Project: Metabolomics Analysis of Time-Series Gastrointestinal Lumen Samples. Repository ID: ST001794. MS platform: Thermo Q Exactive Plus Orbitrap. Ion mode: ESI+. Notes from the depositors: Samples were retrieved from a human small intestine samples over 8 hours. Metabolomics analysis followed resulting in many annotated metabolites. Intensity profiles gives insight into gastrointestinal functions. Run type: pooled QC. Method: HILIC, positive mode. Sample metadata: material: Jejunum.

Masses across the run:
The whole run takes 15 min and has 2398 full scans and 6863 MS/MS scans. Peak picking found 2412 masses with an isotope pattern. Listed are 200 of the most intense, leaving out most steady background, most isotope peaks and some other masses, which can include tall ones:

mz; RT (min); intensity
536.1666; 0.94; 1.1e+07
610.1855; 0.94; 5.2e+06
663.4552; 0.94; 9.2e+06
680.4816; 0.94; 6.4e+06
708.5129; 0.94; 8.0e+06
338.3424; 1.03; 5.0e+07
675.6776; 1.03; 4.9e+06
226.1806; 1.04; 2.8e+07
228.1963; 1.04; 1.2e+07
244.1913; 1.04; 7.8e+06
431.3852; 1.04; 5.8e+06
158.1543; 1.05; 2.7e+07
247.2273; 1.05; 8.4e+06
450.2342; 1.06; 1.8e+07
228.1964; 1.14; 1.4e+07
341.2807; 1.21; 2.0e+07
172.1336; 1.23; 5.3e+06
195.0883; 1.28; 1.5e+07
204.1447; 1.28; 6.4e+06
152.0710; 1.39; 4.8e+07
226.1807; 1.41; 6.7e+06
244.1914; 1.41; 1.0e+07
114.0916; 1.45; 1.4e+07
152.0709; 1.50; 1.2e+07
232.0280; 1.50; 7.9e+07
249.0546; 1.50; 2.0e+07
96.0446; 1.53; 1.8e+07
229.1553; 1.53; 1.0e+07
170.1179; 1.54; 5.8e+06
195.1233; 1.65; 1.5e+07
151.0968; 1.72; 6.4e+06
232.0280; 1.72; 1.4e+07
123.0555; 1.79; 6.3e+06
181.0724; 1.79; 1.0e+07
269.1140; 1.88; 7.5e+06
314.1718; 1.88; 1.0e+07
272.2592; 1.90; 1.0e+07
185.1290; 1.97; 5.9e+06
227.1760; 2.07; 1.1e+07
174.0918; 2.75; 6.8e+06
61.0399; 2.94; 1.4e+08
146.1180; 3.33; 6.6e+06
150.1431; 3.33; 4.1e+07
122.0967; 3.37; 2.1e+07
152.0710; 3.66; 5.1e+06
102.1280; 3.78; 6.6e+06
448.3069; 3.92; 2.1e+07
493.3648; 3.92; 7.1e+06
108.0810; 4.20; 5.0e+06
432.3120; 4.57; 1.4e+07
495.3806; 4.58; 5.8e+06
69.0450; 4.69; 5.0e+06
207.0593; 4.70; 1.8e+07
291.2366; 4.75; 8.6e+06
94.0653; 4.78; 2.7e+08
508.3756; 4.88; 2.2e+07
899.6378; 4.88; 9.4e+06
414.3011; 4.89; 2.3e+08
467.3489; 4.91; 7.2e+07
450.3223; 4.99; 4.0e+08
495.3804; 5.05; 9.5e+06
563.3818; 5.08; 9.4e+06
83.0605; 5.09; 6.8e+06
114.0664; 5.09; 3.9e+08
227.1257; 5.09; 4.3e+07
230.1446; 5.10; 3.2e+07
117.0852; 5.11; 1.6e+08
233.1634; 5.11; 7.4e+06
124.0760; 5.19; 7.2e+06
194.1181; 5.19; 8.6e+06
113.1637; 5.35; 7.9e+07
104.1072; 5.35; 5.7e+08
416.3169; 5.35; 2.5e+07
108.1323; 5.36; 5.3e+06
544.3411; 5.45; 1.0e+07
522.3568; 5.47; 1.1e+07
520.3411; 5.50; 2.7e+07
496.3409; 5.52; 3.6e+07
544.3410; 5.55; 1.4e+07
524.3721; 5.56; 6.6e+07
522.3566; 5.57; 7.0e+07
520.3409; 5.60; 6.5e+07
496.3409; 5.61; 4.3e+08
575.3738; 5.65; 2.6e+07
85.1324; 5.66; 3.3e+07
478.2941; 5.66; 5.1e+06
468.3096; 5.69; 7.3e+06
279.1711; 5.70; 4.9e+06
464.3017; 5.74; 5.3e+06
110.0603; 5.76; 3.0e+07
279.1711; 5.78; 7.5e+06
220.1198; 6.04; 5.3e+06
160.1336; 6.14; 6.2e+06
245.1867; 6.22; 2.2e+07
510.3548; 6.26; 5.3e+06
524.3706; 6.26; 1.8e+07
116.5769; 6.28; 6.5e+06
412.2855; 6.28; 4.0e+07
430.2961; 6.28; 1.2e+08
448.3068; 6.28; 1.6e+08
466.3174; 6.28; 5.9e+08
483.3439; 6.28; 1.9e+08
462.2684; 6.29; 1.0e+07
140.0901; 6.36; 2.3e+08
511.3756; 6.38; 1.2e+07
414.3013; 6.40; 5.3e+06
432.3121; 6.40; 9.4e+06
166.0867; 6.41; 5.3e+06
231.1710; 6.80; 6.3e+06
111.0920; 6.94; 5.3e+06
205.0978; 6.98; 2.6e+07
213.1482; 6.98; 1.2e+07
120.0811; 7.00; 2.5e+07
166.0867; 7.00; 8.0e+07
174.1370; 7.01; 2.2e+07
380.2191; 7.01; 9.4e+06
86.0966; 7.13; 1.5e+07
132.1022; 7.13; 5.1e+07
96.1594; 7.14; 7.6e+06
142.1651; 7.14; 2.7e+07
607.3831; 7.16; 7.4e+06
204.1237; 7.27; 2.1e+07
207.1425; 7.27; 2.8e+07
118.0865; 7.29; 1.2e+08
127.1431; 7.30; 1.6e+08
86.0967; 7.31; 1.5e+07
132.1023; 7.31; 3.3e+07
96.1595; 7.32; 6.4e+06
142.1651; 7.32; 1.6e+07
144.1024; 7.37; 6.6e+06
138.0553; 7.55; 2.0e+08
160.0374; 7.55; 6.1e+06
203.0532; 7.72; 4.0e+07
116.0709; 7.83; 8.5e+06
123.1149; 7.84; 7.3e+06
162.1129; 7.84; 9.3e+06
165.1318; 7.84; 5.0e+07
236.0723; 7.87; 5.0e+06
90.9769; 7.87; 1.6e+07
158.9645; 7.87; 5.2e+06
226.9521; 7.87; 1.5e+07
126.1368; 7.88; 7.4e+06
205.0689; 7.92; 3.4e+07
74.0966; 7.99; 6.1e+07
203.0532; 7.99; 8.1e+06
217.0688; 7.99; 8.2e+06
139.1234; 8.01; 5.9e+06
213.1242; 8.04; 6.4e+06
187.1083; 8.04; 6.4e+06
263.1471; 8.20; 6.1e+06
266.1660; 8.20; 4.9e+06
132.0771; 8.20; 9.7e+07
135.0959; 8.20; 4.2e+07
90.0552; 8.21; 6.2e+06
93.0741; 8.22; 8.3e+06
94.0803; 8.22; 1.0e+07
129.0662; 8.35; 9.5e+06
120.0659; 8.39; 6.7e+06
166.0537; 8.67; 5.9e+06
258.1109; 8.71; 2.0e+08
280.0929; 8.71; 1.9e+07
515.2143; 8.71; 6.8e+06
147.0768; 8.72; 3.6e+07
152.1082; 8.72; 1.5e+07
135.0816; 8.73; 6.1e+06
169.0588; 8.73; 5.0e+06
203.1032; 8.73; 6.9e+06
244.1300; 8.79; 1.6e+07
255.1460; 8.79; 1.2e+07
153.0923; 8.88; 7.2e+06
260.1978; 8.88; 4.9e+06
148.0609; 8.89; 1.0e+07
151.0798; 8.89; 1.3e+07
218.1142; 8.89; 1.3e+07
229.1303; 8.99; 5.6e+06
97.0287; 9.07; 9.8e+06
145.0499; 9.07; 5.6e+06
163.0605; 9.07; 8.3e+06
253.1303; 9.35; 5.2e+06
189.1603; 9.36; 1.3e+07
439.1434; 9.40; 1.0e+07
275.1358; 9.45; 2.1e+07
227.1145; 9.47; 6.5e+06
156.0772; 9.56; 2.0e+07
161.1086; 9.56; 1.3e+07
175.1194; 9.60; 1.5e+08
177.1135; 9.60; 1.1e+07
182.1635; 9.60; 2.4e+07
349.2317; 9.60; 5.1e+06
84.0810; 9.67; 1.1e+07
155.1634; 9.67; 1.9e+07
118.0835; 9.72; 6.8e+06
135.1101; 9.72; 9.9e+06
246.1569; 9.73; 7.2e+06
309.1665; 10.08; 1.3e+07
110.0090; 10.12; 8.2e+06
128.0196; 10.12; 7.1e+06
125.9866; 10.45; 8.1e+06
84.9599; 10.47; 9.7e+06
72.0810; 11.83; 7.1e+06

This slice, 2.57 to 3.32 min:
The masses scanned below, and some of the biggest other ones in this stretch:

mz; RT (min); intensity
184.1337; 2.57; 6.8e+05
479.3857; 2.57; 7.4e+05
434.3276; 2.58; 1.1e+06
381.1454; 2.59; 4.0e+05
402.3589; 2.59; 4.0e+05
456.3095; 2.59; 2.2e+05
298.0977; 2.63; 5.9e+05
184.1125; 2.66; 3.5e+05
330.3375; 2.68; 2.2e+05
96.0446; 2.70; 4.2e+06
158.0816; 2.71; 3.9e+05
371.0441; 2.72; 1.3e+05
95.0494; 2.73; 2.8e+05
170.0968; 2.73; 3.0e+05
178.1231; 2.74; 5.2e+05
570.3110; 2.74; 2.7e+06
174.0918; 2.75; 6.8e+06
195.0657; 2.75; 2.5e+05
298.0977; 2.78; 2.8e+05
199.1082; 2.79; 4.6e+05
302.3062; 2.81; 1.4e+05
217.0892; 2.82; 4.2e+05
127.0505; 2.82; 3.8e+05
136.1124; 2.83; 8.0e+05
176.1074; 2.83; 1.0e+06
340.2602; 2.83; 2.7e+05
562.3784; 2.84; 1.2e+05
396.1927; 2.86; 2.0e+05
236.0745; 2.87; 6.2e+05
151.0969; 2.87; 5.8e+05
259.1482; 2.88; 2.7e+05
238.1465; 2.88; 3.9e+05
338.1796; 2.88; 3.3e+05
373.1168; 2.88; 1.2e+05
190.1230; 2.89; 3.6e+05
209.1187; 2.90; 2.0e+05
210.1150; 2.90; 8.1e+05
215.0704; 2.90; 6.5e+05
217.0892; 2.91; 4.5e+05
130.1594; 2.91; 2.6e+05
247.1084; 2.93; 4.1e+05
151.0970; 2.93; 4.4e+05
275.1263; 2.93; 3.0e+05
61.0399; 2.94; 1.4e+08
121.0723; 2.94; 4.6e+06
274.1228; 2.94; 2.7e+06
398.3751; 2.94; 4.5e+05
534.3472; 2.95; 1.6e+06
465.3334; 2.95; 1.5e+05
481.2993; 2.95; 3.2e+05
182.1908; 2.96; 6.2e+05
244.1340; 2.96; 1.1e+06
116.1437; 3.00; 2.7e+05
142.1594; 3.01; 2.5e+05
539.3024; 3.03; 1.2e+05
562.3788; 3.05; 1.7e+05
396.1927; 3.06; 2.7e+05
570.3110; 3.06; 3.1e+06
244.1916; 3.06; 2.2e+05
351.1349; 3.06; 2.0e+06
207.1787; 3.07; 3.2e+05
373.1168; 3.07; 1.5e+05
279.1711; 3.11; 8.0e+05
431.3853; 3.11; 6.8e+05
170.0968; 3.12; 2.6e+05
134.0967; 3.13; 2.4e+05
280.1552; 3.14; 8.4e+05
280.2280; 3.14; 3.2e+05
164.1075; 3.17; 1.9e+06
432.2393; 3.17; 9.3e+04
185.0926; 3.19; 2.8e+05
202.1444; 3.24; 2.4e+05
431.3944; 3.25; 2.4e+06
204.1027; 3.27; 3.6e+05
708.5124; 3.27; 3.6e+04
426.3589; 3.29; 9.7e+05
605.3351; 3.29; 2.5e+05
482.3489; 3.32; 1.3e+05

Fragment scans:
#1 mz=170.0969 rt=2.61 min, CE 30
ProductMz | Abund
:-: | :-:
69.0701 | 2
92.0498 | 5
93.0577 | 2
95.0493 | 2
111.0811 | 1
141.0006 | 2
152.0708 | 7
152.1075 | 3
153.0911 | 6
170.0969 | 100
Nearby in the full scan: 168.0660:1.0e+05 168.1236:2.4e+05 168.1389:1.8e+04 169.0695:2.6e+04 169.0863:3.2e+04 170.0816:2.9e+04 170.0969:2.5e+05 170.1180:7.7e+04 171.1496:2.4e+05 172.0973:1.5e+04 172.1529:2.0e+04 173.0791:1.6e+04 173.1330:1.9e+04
The ion is C12H12N+.

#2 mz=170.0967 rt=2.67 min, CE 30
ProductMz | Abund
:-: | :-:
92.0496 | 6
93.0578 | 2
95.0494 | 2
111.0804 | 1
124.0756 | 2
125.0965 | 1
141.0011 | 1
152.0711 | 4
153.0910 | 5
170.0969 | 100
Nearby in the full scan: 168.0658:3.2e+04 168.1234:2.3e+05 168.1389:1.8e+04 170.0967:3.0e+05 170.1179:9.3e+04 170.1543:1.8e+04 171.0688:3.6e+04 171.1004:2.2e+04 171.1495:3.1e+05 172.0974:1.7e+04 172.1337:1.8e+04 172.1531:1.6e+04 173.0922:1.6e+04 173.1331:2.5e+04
The ion is C12H12N+.

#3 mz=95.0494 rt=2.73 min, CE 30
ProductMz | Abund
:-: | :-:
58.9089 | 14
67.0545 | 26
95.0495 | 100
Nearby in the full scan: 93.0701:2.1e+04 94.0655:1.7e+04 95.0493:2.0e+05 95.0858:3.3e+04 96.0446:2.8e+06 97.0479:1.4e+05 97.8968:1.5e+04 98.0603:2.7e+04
[M+H]+ of C6H6O; best candidate, uncertain: Phenol, Oc1ccccc1. This scan alone may not settle the call. Estimated probability 0.64.
Peaks:
- 67.0545 = C5H7+ loss of CO
- 95.0495 = C6H7O+ (precursor)
Ranked candidates for C6H6O [M+H]+:
- Phenol, Oc1ccccc1 0.64
- bicyclo[2.2.0]hex-5-en-2-one, O=C1CC2C=CC12 0.03
- other 0.33

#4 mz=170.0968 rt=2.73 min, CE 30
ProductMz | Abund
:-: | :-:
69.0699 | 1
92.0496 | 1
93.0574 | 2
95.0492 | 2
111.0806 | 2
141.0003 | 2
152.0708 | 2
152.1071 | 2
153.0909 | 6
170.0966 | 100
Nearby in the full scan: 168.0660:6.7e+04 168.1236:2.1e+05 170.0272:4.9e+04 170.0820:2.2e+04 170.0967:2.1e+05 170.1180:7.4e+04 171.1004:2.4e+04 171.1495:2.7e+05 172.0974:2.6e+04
The ion is C12H12N+.

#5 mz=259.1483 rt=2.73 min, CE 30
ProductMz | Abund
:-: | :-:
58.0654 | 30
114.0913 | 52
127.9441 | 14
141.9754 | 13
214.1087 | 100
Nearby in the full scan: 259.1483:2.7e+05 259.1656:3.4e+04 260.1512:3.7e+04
Low-mass fragments fit 114.0913 C6H12NO+, 58.0654 C3H8N+.

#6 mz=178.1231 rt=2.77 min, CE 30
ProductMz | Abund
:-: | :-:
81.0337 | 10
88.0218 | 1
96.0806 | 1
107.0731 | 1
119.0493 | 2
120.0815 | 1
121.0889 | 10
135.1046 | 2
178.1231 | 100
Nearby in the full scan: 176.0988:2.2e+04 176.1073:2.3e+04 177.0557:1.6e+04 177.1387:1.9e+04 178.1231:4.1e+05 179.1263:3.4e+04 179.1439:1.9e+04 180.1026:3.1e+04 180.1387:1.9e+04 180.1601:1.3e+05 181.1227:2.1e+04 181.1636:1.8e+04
The ion is C11H16NO+. Estimated probability 0.97.
Peaks:
- 81.0337 = C5H5O+ loss of C6H11N
- 96.0806 = C6H10N+ loss of C5H6O
- 107.0731 = C7H9N+•
- 119.0493 = C8H7O+ loss of C3H9N
- 120.0815 = C8H10N+ loss of C3H6O
- 121.0889 = C8H11N+•
- 135.1046 = C9H13N+•
- 178.1231 = C11H16NO+ (precursor)

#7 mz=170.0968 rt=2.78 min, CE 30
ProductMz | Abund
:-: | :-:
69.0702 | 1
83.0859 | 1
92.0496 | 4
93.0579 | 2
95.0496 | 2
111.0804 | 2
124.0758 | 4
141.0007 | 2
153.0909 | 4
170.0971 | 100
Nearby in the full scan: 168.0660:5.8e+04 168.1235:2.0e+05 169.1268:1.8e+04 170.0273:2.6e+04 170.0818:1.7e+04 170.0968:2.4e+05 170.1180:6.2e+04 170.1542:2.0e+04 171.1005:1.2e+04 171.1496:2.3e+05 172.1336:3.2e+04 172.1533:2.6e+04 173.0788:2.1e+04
The ion is C12H12N+.

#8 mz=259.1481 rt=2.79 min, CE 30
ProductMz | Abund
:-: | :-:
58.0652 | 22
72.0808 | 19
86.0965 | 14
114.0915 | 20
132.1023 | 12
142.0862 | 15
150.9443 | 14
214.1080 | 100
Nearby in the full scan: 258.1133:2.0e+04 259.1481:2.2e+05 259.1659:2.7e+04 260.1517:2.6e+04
Low-mass fragments fit 142.0862 C7H12NO2+, 132.1023 C6H14NO2+, 114.0915 C6H12NO+, 86.0965 C5H12N+, 72.0808 C4H10N+, 58.0652 C3H8N+.

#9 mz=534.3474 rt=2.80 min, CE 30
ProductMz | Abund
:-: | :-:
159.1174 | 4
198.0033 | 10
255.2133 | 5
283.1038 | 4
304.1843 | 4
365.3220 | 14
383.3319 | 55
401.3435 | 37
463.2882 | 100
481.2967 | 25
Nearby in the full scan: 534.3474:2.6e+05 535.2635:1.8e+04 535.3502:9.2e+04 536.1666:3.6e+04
Ion C27H52NO7S+, likely [M+NH4]+ of C27H48O7S; structure open.

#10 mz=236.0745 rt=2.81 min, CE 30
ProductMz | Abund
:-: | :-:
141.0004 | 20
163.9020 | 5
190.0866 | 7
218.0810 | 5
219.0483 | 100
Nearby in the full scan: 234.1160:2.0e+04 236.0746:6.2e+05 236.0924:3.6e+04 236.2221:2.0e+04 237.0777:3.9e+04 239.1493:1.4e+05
Tentative composition C12H14NO2S+. Estimated probability 0.88.
Peaks:
- 141.0004 = C6H5O2S+ loss of C6H9N
- 190.0866 = C11H12NO2+ loss of CH2S
- 219.0483 = C12H11O2S+ loss of NH3

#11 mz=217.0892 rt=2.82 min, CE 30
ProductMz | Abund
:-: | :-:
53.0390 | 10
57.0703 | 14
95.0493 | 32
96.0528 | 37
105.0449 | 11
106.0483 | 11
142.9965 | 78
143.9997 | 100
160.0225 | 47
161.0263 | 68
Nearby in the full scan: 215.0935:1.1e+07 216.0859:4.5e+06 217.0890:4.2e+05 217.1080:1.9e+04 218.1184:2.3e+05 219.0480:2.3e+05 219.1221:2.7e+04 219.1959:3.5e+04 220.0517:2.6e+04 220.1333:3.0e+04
Probably not a sample metabolite as such: magnesium adduct ion, MgC4H16N3O4Na+. Estimated probability 0.55.

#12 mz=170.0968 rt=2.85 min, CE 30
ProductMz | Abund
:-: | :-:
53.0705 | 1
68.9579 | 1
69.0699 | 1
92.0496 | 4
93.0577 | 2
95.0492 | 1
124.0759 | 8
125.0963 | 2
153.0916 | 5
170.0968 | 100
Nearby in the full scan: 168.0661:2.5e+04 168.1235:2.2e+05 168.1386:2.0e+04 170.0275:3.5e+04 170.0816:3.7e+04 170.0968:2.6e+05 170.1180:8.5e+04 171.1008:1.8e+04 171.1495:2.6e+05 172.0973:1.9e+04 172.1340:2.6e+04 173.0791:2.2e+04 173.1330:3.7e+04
The ion is C12H12N+.

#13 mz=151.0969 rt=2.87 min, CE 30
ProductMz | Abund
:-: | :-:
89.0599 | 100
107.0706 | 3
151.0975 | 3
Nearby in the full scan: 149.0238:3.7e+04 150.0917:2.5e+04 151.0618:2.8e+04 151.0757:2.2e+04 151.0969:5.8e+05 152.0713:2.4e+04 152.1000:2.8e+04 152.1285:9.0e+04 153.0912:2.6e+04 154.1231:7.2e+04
Likely Triethylene glycol, OCCOCCOCCO (C6H14O4, [M+H]+). Estimated probability 0.81.
Peaks:
- 89.0599 = C4H9O2+ (*CCOCCO)
- 151.0975 = C6H15O4+ (precursor)
Ranked candidates for C6H14O4 [M+H]+:
- Triethylene glycol, OCCOCCOCCO 0.81
- other 0.19

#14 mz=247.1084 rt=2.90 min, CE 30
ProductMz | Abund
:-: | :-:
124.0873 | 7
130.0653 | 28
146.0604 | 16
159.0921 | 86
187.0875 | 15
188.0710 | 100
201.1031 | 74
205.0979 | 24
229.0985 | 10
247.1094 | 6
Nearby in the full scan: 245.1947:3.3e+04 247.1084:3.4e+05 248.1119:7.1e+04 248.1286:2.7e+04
Level 2: N-Acetyltryptophan | C13H14N2O3 | [M+H]+ | [nH]1cc(CC(N=C(C)O)C(=O)O)c2ccccc12 Regioisomers cannot be ruled out by MS2.
Peaks:
- 130.0653 = C9H8N+ indolylmethyl (quinolinium)
- 146.0604 = C9H8NO+
- 159.0921 = C10H11N2+ tryptophan immonium
- 187.0875 = C11H11N2O+ loss of C2H4O2
- 188.0710 = C11H10NO2+ (*C(Cc1c[nH]c2ccccc12)C(=O)O)
- 201.1031 = C12H13N2O+ loss of CH2O2
- 205.0979 = C11H13N2O2+ loss of C2H2O
- 229.0985 = C13H13N2O2+ loss of H2O
- 247.1094 = C13H15N2O3+ (precursor)

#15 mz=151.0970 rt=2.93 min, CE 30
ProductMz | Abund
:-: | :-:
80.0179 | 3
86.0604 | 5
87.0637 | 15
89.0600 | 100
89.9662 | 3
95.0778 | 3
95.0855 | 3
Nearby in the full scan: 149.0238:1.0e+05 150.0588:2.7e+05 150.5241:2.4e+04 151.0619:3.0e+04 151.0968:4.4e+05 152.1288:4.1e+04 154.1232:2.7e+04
Ion C6H15O4+, likely [M+H]+ of C6H14O4; structure open. Estimated probability 0.86.
Peaks:
- 89.0600 = C4H9O2+ loss of C2H6O2
Ranked candidates for C6H14O4 [M+H]+:
- Triethylene glycol, OCCOCCOCCO 0.46
- other 0.54

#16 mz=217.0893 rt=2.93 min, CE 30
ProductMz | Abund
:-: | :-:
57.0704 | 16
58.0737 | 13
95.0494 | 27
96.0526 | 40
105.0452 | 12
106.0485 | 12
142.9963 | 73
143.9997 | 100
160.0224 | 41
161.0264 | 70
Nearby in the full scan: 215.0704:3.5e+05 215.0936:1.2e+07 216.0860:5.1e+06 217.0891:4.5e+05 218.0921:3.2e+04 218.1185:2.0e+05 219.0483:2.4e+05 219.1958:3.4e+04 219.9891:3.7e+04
Probably not a sample metabolite as such: magnesium adduct ion, MgC4H16N3O4Na+. Estimated probability 0.55.

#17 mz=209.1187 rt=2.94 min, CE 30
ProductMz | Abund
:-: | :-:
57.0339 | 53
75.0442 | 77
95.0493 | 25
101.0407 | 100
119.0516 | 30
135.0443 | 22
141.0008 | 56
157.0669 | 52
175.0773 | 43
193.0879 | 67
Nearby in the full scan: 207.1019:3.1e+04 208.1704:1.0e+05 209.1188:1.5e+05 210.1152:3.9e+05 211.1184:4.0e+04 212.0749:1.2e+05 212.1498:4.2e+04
Low-mass fragments fit 95.0493 C6H7O+, 75.0442 C3H7O2+, 57.0339 C3H5O+.

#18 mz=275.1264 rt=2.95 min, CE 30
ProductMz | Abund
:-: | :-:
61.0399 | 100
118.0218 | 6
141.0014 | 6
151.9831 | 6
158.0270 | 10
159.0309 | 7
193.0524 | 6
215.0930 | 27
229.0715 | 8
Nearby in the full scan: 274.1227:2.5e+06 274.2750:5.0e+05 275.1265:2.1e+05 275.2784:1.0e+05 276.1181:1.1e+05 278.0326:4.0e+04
Unknown.

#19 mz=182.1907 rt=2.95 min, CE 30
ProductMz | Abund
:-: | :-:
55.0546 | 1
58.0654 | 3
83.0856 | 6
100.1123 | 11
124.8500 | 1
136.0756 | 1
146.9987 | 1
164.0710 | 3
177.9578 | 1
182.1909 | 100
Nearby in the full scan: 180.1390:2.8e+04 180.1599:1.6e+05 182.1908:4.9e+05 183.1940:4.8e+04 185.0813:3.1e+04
The ion is C12H24N+. Estimated probability 1.00.
Peaks:
- 55.0546 = C4H7+
- 58.0654 = C3H8N+
- 83.0856 = C6H11+ loss of C6H13N
- 100.1123 = C6H14N+ loss of C6H10
- 182.1909 = C12H24N+ (precursor)

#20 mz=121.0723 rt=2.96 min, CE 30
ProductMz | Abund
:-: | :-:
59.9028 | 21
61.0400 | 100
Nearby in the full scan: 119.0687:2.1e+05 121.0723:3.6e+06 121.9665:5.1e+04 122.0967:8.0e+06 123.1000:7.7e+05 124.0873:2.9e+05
The ion is C2H9N4O2+. This scan alone may not settle the call. Estimated probability 0.96.

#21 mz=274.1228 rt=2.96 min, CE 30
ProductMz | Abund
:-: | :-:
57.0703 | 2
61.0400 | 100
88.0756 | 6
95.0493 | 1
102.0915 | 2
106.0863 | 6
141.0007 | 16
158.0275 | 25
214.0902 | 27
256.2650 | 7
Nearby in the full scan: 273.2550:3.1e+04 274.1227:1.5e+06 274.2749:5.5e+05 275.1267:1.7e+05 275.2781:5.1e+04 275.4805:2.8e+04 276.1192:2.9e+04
C11H20N3O3S+ fits the precursor's mass; [M+H]+ of C11H19N3O3S. Structure not assigned.
Peaks:
- 88.0756 = C4H10NO+
- 106.0863 = C4H12NO2+
- 141.0007 = C6H5O2S+
- 158.0275 = C6H8NO2S+
- 214.0902 = C10H16NO2S+ loss of CH4N2O

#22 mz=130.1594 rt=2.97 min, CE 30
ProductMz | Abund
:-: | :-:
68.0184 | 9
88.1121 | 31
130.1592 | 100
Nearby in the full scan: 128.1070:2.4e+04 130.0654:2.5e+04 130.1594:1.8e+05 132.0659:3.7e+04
The ion is C8H20N+. This scan alone may not settle the call. Estimated probability 0.98.
Peaks:
- 88.1121 = C5H14N+ loss of C3H6
- 130.1592 = C8H20N+ (precursor)

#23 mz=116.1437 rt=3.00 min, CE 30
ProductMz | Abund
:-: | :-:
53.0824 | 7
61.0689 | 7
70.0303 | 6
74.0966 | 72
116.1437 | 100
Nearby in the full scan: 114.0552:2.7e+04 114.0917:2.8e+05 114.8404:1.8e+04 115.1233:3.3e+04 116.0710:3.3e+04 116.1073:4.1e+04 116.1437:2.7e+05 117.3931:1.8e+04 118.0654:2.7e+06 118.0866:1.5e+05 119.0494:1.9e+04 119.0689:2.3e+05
Ion C7H18N+, likely [M+H]+ of C7H17N; structure open. Estimated probability 0.95.
Peaks:
- 74.0966 = C4H12N+ loss of C3H6
- 116.1437 = C7H18N+ (precursor)

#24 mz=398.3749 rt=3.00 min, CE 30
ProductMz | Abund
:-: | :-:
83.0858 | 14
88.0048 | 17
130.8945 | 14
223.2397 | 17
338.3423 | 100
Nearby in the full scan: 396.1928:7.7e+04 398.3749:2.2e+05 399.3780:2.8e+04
Low-mass fragments fit 83.0858 C6H11+. Formula candidates: C23H48N3O2+, score 0.43.

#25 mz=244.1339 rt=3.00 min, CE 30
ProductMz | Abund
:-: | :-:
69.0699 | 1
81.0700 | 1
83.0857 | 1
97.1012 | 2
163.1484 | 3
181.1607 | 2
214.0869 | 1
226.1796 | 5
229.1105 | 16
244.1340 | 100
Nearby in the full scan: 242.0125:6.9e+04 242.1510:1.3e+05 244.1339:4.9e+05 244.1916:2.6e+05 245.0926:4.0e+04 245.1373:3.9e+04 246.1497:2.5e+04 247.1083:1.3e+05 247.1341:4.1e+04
Ion C15H18NO2+, likely [M+H]+ of C15H17NO2; structure open. Estimated probability 0.72.
Peaks:
- 69.0699 = C5H9+
- 81.0700 = C6H9+
- 83.0857 = C6H11+
- 97.1012 = C7H13+
- 214.0869 = C13H12NO2+ loss of C2H6
- 229.1105 = C14H15NO2+•
- 244.1340 = C15H18NO2+ (precursor)
Ranked candidates for C15H17NO2 [M+H]+:
- 4-methoxy-N-(4-methoxyphenyl)-N-methylaniline, COc1ccc(N(C)c2ccc(OC)cc2)cc1 0.17
- 5,8-dimethoxy-1,2,3,4-tetrahydroacridine, COc1ccc(OC)c2nc3c(cc12)CCCC3 0.05
- other 0.78

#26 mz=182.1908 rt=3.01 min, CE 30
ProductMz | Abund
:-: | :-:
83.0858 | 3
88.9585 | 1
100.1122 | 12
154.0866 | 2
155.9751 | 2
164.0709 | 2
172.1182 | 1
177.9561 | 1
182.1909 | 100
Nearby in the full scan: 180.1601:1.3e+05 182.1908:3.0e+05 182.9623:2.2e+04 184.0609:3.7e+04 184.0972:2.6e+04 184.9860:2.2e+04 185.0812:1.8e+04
The ion is C12H24N+. This scan alone may not settle the call. Estimated probability 0.98.
Peaks:
- 83.0858 = C6H11+ loss of C6H13N
- 100.1122 = C6H14N+ loss of C6H10
- 182.1909 = C12H24N+ (precursor)

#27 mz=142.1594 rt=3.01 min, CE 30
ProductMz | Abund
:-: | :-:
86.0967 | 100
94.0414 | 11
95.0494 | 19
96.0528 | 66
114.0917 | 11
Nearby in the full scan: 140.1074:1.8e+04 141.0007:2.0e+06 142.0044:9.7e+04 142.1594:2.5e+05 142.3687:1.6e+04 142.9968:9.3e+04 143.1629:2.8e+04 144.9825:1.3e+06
The ion is C9H20N+. Much of the strong signal is not assigned to this ion.

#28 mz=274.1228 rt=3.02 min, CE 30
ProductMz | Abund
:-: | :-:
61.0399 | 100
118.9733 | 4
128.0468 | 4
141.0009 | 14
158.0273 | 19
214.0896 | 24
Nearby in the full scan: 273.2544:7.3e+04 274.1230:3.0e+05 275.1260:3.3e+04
Formula candidates: C11H20N3O3S+, score 0.90. The first would be C11H19N3O3S as [M+H]+. Under C11H20N3O3S+: assigned ions: 214.0896 C10H16NO2S+, 158.0273 C6H8NO2S+, 141.0009 C6H5O2S+.

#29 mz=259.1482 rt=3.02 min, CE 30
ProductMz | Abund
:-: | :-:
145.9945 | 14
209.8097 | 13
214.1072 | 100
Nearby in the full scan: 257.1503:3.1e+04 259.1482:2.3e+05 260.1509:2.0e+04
Tentative composition C12H21N2O4+. The selected precursor is its M+2 isotope peak. Estimated probability 0.56.

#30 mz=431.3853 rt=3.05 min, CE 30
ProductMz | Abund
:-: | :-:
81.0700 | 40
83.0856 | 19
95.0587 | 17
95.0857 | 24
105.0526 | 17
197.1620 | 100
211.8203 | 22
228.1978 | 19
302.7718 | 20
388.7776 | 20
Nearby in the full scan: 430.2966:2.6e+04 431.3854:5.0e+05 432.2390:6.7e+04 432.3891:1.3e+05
Low-mass fragments fit 95.0857 C7H11+, 83.0856 C6H11+, 81.0700 C6H9+.

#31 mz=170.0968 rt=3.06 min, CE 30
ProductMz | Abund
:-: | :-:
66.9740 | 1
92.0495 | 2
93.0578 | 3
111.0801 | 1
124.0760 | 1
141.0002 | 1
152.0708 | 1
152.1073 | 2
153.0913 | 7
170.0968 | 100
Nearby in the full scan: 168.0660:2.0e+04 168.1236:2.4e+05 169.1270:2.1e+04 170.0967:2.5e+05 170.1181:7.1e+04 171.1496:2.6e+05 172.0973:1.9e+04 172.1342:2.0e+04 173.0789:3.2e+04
The ion is C12H12N+.

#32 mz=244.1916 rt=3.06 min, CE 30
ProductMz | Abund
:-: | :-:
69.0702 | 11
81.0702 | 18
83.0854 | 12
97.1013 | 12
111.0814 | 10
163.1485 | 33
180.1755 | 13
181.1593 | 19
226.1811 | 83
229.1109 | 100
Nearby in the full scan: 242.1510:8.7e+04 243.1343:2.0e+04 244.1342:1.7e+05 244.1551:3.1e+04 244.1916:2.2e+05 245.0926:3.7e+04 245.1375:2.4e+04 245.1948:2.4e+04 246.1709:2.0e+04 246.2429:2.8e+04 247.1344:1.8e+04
Tentative composition C13H26NO3+. Estimated probability 0.82.
Peaks:
- 69.0702 = C5H9+
- 81.0702 = C6H9+
- 83.0854 = C6H11+
- 97.1013 = C7H13+
- 111.0814 = C7H11O+
- 163.1485 = C12H19+
- 180.1755 = C12H22N+ loss of CH2O2 + H2O
- 181.1593 = C12H21O+ loss of CH5NO2
- 226.1811 = C13H24NO2+ loss of H2O
Ranked candidates for C13H25NO3 [M+H]+:
- 12-formamidododecanoic acid, O=CNCCCCCCCCCCCC(=O)O 0.09
- N-Undecanoylglycine, CCCCCCCCCCC(=O)NCC(=O)O 0.03
- other 0.88

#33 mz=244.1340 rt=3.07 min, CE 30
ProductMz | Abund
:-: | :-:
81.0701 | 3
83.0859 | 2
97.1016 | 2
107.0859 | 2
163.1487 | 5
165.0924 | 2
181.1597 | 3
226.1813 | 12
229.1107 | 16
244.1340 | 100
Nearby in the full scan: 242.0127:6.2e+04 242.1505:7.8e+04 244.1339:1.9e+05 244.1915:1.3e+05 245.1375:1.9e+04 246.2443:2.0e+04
Ion C15H18NO2+, likely [M+H]+ of C15H17NO2; structure open. Estimated probability 0.70.
Peaks:
- 81.0701 = C6H9+
- 83.0859 = C6H11+
- 97.1016 = C7H13+
- 107.0859 = C8H11+
- 165.0924 = C10H13O2+ loss of C5H5N
- 229.1107 = C14H15NO2+•
- 244.1340 = C15H18NO2+ (precursor)
Ranked candidates for C15H17NO2 [M+H]+:
- 4-methoxy-N-(4-methoxyphenyl)-N-methylaniline, COc1ccc(N(C)c2ccc(OC)cc2)cc1 0.16
- 5,8-dimethoxy-1,2,3,4-tetrahydroacridine, COc1ccc(OC)c2nc3c(cc12)CCCC3 0.05
- other 0.79

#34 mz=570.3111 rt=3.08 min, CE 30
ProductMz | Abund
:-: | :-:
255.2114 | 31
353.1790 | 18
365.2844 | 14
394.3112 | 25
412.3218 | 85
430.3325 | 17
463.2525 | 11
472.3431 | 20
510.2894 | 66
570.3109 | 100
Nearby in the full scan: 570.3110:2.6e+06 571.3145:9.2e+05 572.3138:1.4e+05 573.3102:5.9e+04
Ion C29H48NO8S+, likely [M+H]+ of C29H47NO8S; structure open. Estimated probability 0.96.
Peaks:
- 255.2114 = C19H27+
- 353.1790 = C19H29O4S+
- 365.2844 = C26H37O+
- 394.3112 = C27H40NO+
- 412.3218 = C27H42NO2+
- 430.3325 = C27H44NO3+
- 463.2525 = C26H39O5S+
- 472.3431 = C29H46NO4+ loss of H2O4S
- 510.2894 = C27H44NO6S+ loss of C2H4O2
- 570.3109 = C29H48NO8S+ (precursor)

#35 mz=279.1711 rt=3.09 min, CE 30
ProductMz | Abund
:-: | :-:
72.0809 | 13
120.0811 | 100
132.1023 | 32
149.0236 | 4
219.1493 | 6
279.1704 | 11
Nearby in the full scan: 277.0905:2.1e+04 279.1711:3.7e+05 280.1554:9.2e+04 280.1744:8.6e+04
Ion C15H23N2O3+, likely [M+H]+ of C15H22N2O3; structure open. Estimated probability 0.99.
Peaks:
- 72.0809 = C4H10N+
- 120.0811 = C8H10N+
- 132.1023 = C6H14NO2+
- 219.1493 = C13H19N2O+ loss of C2H4O2
- 279.1704 = C15H23N2O3+ (precursor)
Ranked candidates for C15H22N2O3 [M+H]+:
- COC(=O)C(NC(=O)C(N)Cc1ccccc1)C(C)C (in silico) 0.14
- other 0.86

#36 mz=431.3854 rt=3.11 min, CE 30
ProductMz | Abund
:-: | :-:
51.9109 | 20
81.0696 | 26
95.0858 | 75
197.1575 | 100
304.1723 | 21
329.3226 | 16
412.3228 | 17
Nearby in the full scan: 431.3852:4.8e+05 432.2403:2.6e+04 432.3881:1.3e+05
Low-mass fragments fit 95.0858 C7H11+, 81.0696 C6H9+.

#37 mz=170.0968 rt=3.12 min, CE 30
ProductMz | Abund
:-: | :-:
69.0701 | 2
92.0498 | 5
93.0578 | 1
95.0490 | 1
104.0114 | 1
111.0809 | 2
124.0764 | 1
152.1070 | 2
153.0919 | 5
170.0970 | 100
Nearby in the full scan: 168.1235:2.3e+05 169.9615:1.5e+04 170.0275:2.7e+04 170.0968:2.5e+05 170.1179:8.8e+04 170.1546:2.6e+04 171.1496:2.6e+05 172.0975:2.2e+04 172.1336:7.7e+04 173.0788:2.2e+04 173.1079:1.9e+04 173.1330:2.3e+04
The ion is C12H12N+.

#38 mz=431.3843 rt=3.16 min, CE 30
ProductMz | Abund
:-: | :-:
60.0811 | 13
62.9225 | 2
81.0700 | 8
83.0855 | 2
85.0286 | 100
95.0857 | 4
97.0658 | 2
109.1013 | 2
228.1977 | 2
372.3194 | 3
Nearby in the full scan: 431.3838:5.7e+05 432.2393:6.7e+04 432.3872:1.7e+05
Low-mass fragments fit 85.0286 C4H5O2+, 81.0700 C6H9+, 60.0811 C3H10N+. Commonly read as 85.0286 (the acylcarnitine marker), though other structures fit. Formula candidates: C24H51N2O4+, score 0.38.

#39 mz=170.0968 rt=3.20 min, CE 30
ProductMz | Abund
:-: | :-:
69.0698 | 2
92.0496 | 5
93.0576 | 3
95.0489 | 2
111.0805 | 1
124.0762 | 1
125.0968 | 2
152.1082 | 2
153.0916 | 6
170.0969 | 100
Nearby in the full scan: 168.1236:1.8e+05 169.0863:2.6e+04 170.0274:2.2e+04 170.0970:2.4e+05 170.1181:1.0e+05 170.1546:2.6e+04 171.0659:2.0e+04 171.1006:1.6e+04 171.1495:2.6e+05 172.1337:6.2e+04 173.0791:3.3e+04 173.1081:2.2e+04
The ion is C12H12N+.

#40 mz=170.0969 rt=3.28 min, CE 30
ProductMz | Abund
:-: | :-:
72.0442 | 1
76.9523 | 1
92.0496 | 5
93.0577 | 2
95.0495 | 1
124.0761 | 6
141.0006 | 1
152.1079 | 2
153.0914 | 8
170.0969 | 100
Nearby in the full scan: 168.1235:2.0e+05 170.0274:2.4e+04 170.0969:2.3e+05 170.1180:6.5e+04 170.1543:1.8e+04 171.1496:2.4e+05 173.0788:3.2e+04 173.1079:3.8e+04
The ion is C12H12N+.

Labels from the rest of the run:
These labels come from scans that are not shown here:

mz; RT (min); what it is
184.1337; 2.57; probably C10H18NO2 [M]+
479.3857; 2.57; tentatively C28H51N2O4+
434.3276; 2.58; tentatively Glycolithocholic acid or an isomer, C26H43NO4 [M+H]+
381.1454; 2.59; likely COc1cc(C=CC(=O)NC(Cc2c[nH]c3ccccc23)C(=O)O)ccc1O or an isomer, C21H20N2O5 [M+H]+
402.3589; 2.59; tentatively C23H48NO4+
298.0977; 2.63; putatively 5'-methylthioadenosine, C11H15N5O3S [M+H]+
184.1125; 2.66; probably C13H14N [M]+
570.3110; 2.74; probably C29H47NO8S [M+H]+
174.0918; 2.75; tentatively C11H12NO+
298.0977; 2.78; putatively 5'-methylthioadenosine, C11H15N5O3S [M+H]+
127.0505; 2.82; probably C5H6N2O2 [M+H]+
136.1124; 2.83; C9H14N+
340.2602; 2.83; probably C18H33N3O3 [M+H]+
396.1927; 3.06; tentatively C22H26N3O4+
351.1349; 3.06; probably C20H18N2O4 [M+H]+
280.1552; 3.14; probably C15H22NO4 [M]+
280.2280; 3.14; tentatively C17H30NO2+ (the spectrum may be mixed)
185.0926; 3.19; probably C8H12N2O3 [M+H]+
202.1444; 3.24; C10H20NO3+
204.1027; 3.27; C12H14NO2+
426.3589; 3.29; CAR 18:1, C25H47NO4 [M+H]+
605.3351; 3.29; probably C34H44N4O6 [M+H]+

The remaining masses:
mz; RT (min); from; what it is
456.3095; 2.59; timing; probably [M+Na]+ of the molecule that gives 434.3276 (tentatively Glycolithocholic acid or an isomer)
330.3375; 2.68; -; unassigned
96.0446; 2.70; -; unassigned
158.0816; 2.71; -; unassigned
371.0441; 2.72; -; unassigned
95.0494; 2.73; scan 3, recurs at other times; tentatively Phenol, C6H6O [M+H]+ (perhaps background, or a peak's tail)
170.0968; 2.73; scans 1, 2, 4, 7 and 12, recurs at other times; probably C12H12N+ (perhaps background, or a peak's tail)
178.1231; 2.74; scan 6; C11H16NO+
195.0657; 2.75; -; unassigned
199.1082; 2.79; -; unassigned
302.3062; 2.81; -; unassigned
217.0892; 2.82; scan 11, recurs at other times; probably a magnesium adduct ion (perhaps background, or a peak's tail)
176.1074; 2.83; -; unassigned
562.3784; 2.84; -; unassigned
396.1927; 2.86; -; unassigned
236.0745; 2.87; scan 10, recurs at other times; tentatively C12H14NO2S+ (perhaps background, or a peak's tail)
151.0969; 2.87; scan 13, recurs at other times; likely Triethylene glycol, C6H14O4 [M+H]+, usually a lab contaminant (perhaps background, or a peak's tail)
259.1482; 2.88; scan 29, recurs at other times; perhaps an isotope peak of C12H21N2O4+ (perhaps background, or a peak's tail)
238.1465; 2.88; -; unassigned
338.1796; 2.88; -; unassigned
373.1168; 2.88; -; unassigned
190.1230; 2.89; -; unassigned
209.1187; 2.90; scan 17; unassigned
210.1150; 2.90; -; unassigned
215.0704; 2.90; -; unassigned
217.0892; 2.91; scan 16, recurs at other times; probably a magnesium adduct ion (perhaps background, or a peak's tail)
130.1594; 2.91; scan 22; probably C8H20N+
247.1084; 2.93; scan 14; putatively N-Acetyltryptophan, C13H14N2O3 [M+H]+
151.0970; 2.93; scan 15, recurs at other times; probably C6H14O4 [M+H]+ (perhaps background, or a peak's tail)
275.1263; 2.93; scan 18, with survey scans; probably an isotope peak of 274.1228
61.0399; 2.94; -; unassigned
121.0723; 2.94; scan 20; probably C2H9N4O2+
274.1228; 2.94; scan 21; probably C11H19N3O3S [M+H]+
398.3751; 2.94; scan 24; unassigned
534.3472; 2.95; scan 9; probably C27H48O7S [M+NH4]+
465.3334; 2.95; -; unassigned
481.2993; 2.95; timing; probably [M+H-2H2O]+ of the molecule that gives 534.3472 (C27H48O7S)
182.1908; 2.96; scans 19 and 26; C12H24N+
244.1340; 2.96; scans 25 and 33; probably C15H17NO2 [M+H]+
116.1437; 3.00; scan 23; probably C7H17N [M+H]+
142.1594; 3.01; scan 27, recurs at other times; probably C9H20N+ (the spectrum may be mixed) (perhaps background, or a peak's tail)
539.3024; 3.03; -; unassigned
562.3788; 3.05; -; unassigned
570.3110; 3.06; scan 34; probably C29H47NO8S [M+H]+
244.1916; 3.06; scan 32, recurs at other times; tentatively C13H26NO3+ (perhaps background, or a peak's tail)
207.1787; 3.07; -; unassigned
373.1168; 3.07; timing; probably [M+Na]+ of the molecule that gives 351.1349 (C20H18N2O4)
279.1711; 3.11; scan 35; probably C15H22N2O3 [M+H]+
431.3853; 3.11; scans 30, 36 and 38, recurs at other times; unassigned (perhaps background, or a peak's tail)
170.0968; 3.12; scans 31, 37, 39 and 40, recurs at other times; probably C12H12N+ (perhaps background, or a peak's tail)
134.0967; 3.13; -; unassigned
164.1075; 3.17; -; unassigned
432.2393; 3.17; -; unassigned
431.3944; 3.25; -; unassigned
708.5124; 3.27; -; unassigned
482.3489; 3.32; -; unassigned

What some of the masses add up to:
- At 2.58 min, 2 masses probably come from one molecule, tentatively Glycolithocholic acid or an isomer (C26H43NO4): 434.3276 [M+H]+ and 456.3095 [M+Na]+.
- At 2.95 min, 2 masses probably come from one molecule, C27H48O7S: 534.3472 [M+NH4]+ and 481.2993 [M+H-2H2O]+.
- At 3.06 min, 2 masses probably come from one molecule, C20H18N2O4: 351.1349 [M+H]+ and 373.1168 [M+Na]+.